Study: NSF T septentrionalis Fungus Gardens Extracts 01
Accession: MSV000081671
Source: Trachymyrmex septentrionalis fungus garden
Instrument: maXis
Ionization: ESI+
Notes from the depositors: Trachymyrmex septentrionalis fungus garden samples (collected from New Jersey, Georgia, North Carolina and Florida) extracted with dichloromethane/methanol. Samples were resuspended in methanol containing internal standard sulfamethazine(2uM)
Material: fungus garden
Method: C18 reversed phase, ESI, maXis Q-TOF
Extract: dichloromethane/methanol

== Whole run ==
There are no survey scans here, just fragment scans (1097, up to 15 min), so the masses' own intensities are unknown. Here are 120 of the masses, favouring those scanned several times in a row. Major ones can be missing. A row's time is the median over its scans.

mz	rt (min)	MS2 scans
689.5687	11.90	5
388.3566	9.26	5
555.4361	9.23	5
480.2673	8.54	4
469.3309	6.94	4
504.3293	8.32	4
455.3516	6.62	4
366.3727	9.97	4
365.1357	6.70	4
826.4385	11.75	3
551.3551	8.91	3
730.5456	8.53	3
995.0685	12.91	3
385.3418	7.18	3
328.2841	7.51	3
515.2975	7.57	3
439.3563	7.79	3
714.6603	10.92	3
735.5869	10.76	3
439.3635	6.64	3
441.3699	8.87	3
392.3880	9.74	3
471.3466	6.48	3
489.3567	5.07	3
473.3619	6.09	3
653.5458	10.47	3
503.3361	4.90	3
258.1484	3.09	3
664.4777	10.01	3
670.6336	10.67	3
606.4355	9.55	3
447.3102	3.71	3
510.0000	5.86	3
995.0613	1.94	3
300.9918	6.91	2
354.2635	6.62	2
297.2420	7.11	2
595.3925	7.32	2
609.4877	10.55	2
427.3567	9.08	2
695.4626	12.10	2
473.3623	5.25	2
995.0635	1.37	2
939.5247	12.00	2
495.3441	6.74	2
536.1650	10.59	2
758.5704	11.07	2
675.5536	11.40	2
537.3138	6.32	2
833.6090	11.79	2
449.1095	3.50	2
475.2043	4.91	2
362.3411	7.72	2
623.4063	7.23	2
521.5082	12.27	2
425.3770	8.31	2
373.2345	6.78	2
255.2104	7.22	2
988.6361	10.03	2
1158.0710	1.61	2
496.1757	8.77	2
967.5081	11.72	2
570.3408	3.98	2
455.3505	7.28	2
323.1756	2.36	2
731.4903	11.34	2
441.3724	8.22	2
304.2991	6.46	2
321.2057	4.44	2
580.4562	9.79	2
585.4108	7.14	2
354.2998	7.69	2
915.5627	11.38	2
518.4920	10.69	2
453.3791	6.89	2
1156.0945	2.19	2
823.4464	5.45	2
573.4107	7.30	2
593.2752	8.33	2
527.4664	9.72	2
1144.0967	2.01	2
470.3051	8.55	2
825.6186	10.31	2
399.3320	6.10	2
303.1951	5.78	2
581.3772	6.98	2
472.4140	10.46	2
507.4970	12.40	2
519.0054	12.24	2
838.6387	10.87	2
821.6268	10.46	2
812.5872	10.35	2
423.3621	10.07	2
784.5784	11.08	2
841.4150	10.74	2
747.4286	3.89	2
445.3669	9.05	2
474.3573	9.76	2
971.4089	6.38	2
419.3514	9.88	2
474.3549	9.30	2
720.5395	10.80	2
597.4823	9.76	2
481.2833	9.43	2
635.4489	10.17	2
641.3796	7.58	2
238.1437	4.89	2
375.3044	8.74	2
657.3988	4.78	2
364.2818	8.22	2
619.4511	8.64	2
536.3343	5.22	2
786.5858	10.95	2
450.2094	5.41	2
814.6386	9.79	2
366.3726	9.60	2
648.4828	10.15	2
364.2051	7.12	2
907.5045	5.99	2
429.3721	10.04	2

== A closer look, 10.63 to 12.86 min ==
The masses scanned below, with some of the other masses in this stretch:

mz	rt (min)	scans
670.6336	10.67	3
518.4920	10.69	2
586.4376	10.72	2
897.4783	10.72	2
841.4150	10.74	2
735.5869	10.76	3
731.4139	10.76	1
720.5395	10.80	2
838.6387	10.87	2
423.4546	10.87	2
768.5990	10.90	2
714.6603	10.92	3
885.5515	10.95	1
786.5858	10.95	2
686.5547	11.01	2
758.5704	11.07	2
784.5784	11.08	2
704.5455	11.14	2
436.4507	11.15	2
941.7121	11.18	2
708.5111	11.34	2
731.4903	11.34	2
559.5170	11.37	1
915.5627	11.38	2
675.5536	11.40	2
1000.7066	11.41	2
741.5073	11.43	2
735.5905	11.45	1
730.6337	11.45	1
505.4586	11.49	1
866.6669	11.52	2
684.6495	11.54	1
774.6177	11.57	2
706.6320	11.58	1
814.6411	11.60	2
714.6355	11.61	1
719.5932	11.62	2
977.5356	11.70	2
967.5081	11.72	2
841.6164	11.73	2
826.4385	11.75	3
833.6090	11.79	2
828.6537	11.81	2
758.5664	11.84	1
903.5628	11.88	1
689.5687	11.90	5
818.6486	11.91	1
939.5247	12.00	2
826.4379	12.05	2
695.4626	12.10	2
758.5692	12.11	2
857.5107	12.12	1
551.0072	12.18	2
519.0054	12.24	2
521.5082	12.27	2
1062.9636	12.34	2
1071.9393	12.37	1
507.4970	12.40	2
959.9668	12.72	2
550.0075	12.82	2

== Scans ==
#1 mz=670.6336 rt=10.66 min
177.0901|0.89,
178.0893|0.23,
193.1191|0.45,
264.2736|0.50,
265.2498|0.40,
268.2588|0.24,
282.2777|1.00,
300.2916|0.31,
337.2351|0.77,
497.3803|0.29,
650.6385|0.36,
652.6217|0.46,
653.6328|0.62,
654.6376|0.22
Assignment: Likely the lipid Cer 41:0;O4 (C41H83NO5, [M+H]+).

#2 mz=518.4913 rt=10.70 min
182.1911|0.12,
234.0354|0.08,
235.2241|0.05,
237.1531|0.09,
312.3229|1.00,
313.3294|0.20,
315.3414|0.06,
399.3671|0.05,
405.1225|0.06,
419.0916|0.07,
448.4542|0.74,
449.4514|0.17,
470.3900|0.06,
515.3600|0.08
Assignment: Tentative composition C34H64NO2+. A better scan would help confirm this. Some main peaks are unassigned, so the spectrum may be mixed.

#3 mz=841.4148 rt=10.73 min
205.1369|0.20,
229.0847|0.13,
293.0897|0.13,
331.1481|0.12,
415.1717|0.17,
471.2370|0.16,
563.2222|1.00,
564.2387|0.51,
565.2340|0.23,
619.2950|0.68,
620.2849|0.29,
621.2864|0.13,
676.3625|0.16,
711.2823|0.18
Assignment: Tentative composition C49H61O12+. A better scan would help confirm this.

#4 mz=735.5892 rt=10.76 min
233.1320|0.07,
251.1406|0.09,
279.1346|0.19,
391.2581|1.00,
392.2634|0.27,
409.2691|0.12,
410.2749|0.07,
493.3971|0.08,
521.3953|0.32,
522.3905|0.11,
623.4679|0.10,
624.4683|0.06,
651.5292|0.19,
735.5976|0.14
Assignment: Tentative composition C43H79N2O7+.
Peak formulas, by exact mass:
m/z 651.5292 C38H71N2O6+ (loss of C5H8O)
m/z 522.3905 C31H54O6+•
m/z 521.3953 C30H53N2O5+
m/z 409.2691 C22H37N2O5+
m/z 391.2581 C22H35N2O4+
m/z 279.1346 C14H19N2O4+
m/z 233.1320 C18H17+

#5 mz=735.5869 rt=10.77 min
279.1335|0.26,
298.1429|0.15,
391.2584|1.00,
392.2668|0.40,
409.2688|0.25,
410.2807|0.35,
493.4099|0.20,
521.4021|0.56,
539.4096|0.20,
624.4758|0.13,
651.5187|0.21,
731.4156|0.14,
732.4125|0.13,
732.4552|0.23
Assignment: Tentative composition C43H79N2O7+.
Peak formulas, by exact mass:
m/z 651.5187 C39H71O7+ (loss of C4H8N2)
m/z 624.4758 C40H64O5+•
m/z 493.4099 C27H57O7+
m/z 409.2688 C22H37N2O5+
m/z 392.2668 C22H36N2O4+•
m/z 391.2584 C22H35N2O4+
m/z 298.1429 C18H20NO3+
m/z 279.1335 C14H19N2O4+

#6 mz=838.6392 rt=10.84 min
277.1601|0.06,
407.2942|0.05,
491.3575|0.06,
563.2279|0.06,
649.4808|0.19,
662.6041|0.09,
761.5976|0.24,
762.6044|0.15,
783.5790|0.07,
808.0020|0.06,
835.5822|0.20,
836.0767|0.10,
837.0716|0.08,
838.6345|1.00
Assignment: Tentative composition C46H89NNaO10+. This ion alone may not settle the call.

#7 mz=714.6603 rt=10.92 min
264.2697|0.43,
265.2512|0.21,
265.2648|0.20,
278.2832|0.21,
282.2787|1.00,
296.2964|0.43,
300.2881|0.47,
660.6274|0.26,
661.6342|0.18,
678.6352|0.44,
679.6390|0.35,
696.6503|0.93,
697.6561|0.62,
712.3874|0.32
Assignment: A weak lead: Cer 43:0;O5, C43H87NO6, [M+H]+. A better scan would help confirm this.
Peak formulas, by exact mass:
m/z 696.6503 C43H86NO5+ (loss of H2O)
m/z 660.6274 C43H82NO3+ (loss of 3 H2O)
m/z 300.2881 C18H38NO2+
m/z 282.2787 C18H36NO+
m/z 278.2832 C19H36N+
m/z 265.2512 C18H33O+

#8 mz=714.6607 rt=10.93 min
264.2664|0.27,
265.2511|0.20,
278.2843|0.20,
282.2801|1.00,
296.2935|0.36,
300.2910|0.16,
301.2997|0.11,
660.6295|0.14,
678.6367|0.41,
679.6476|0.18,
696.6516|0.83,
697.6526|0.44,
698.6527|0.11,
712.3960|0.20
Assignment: A weak lead: Cer 43:0;O5, C43H87NO6, [M+H]+. A better scan would help confirm this.
Peak formulas, by exact mass:
m/z 696.6516 C43H86NO5+ (loss of H2O)
m/z 678.6367 C43H84NO4+ (loss of 2 H2O)
m/z 660.6295 C43H82NO3+ (loss of 3 H2O)
m/z 296.2935 C19H38NO+
m/z 282.2801 C18H36NO+
m/z 278.2843 C19H36N+
m/z 265.2511 C18H33O+

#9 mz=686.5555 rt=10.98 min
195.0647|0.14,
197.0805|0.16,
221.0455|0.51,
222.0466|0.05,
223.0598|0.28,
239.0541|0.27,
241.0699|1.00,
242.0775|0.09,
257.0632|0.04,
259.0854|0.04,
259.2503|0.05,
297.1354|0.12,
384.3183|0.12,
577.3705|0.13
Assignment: Tentative composition C39H76NO8+. A better scan would help confirm this.
Peak formulas, by exact mass:
m/z 241.0699 C11H13O6+
m/z 239.0541 C11H11O6+
m/z 223.0598 C11H11O5+
m/z 197.0805 C10H13O4+
m/z 195.0647 C10H11O4+

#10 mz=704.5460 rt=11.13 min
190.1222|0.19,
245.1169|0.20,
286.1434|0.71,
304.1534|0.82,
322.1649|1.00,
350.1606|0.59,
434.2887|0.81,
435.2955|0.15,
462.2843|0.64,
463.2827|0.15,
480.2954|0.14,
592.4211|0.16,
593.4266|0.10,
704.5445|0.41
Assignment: Ranked ion formulas (unconfirmed): C42H74NO7+ 0.88. Top candidate: [M+H]+ of C42H73NO7. If C42H74NO7+: peaks explained: 592.4211 C34H58NO7+, 480.2954 C26H42NO7+, 462.2843 C26H40NO6+, 434.2887 C25H40NO5+, 350.1606 C18H24NO6+, 322.1649 C17H24NO5+, 304.1534 C17H22NO4+, 286.1434 C17H20NO3+, 245.1169 C15H17O3+, 190.1222 C12H16NO+.

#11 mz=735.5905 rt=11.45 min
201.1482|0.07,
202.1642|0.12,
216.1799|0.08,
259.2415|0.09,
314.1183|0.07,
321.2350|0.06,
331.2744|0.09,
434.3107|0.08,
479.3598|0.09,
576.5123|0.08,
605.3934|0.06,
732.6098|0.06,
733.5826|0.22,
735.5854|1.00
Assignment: Tentative composition C46H80NaO5+. This ion alone may not settle the call.

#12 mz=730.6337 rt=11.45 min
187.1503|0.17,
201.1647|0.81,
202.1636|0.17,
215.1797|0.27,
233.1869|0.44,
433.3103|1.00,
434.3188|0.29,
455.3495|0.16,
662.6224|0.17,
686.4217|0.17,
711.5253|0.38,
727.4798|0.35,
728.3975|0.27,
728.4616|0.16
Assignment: Tentative composition C46H84NO5+. Some main peaks are unassigned, so the spectrum may be mixed.

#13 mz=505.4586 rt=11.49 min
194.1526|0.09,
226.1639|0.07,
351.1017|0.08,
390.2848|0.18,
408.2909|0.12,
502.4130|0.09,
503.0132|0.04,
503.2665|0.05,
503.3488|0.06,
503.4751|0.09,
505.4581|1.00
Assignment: Tentative composition C31H62NaO3+. This ion alone may not settle the call.

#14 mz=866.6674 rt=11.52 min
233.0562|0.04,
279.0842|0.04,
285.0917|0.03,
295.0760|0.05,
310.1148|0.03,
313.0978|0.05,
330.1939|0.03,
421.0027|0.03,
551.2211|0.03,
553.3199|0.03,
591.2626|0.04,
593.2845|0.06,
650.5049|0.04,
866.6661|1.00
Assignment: Tentative composition C48H93NNaO10+. This ion alone may not settle the call.

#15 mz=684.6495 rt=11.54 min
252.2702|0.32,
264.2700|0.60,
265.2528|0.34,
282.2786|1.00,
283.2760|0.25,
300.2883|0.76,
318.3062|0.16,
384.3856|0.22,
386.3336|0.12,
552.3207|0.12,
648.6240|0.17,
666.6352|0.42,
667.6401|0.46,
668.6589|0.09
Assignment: Likely the lipid Cer 42:0;O4 (C42H85NO5, [M+H]+).

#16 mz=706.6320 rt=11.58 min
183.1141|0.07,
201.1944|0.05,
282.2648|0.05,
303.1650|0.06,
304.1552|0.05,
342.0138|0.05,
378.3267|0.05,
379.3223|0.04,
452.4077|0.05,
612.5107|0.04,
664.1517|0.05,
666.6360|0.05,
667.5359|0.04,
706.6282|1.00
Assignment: Elutes with scan 15, and the two masses fit one molecule, C42H85NO5, as [M+H]+ there and [M+Na]+ here. That would make the ion C42H85NNaO5+.

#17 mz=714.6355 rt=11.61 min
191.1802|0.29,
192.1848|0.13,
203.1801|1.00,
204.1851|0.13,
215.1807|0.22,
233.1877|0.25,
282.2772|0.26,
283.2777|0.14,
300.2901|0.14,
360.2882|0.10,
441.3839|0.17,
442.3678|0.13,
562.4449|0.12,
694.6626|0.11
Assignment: Tentative composition C46H84NO4+. A better scan would help confirm this.
Peak formulas, by exact mass:
m/z 442.3678 C29H48NO2+
m/z 360.2882 C23H38NO2+
m/z 300.2901 C18H38NO2+
m/z 203.1801 C15H23+
m/z 191.1802 C14H23+

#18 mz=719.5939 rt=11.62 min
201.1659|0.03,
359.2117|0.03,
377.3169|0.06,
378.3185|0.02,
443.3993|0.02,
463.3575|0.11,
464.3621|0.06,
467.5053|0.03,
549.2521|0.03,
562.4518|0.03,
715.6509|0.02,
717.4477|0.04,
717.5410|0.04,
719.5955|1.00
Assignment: Tentative composition C46H80NaO4+. A better scan would help confirm this.

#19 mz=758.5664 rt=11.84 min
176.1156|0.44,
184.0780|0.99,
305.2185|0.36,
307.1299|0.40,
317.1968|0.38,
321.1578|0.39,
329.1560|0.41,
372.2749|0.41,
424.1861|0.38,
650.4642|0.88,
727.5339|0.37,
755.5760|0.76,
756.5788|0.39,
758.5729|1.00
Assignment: Ion formula C42H81NO8P+; adduct and structure open. A better scan would help confirm this.

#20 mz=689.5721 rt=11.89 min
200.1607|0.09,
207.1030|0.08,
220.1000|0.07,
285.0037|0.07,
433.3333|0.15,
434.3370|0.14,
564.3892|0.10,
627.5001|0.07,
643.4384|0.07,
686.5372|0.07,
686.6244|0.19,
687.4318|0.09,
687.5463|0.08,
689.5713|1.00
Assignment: Tentative composition C43H77O6+.

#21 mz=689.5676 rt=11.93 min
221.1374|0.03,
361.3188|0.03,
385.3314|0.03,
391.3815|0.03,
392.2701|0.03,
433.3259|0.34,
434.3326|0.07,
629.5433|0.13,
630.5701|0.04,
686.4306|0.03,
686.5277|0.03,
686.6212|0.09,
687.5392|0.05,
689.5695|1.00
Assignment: Ranked ion formulas (unconfirmed): C38H77N2O8+ 0.10.

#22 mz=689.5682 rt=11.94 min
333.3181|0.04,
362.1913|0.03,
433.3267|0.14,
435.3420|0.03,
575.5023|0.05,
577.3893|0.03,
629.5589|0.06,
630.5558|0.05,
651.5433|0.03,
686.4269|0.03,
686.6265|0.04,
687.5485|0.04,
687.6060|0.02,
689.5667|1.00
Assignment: Tentative composition C41H78NaO6+.

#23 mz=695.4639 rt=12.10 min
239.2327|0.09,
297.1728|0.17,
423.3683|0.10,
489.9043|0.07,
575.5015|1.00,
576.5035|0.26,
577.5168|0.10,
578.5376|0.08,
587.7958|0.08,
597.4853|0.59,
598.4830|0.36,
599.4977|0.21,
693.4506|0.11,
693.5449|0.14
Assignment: Likely the lipid PA 34:2 (C37H69O8P, [M+Na]+). A better scan would help confirm this.
Peak formulas, by exact mass:
m/z 599.4977 C37H68NaO4+ (loss of HO4P)
m/z 597.4853 C37H66NaO4+ (loss of H3PO4)
m/z 575.5015 C35H68NaO4+ (loss of C2HO4P)

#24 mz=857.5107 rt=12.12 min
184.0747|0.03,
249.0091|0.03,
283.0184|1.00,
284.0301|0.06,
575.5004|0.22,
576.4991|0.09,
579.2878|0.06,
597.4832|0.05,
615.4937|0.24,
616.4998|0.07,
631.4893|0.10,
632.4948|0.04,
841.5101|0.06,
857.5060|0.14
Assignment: Likely the lipid PI 34:2 (C43H79O13P, [M+Na]+). A better scan would help confirm this.
Peak formulas, by exact mass:
m/z 857.5060 C43H79NaO13P+ precursor
m/z 631.4893 C37H68NaO6+
m/z 615.4937 C37H68NaO5+
m/z 579.2878 C25H49NaO11P+
m/z 283.0184 C6H13NaO9P+

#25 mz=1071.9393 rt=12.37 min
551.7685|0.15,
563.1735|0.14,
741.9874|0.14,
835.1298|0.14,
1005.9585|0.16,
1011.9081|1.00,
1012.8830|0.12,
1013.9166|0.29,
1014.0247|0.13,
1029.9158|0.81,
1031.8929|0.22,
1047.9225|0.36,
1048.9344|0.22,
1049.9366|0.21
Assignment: Tentative composition C63H128N2O8P+.

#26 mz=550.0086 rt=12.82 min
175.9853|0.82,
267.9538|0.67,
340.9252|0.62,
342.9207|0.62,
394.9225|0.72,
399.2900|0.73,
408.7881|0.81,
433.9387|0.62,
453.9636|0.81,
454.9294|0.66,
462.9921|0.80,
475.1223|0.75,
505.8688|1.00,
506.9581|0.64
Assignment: Likely inorganic or metal-containing ion.

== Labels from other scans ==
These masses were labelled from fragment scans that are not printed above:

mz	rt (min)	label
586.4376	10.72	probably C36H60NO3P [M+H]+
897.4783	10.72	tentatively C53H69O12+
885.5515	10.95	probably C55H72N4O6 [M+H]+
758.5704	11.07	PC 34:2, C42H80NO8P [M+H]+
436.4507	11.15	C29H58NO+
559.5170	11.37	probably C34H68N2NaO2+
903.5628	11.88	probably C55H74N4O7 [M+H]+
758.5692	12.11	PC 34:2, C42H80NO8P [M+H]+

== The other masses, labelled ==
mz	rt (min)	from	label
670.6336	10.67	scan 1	likely Cer 41:0;O4, C41H83NO5 [M+H]+
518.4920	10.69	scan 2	tentatively C34H64NO2+ (the spectrum may be mixed)
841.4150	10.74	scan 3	tentatively C49H61O12+
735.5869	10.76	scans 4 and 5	tentatively C43H79N2O7+
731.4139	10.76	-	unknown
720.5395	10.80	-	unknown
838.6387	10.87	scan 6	tentatively C46H89NNaO10+
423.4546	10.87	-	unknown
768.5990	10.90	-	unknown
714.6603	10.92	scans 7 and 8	tentatively Cer 43:0;O5, C43H87NO6 [M+H]+
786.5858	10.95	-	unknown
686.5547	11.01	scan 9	tentatively C39H76NO8+
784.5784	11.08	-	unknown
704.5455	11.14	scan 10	unknown
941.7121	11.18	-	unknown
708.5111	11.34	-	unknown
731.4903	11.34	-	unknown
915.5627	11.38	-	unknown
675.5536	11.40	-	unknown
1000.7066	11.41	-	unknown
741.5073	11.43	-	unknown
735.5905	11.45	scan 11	tentatively C46H80NaO5+
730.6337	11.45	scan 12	tentatively C46H84NO5+ (the spectrum may be mixed)
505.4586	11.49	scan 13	tentatively C31H62NaO3+
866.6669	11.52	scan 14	tentatively C48H93NNaO10+
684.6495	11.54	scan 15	likely Cer 42:0;O4, C42H85NO5 [M+H]+
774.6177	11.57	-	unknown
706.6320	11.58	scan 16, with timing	probably [M+Na]+ of the molecule that gives 684.6495 (likely Cer 42:0;O4)
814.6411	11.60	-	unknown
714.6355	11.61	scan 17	tentatively C46H84NO4+
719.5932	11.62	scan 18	tentatively C46H80NaO4+
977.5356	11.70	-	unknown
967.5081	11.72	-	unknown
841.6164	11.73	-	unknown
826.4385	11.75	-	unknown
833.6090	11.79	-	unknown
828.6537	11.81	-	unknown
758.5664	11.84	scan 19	probably C42H81NO8P+
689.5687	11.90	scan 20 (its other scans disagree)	tentatively C43H77O6+
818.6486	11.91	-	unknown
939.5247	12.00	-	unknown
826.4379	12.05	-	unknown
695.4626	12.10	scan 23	likely PA 34:2, C37H69O8P [M+Na]+
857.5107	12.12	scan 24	likely PI 34:2, C43H79O13P [M+Na]+
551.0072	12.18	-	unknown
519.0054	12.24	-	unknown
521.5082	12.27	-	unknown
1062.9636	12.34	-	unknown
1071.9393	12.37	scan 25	tentatively C63H128N2O8P+
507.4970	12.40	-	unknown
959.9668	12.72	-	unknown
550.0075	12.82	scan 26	probably an inorganic or metal-containing ion

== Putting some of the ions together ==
- At 11.54 min, 2 masses probably come from one molecule, likely Cer 42:0;O4 (C42H85NO5): 684.6495 [M+H]+ and 706.6320 [M+Na]+.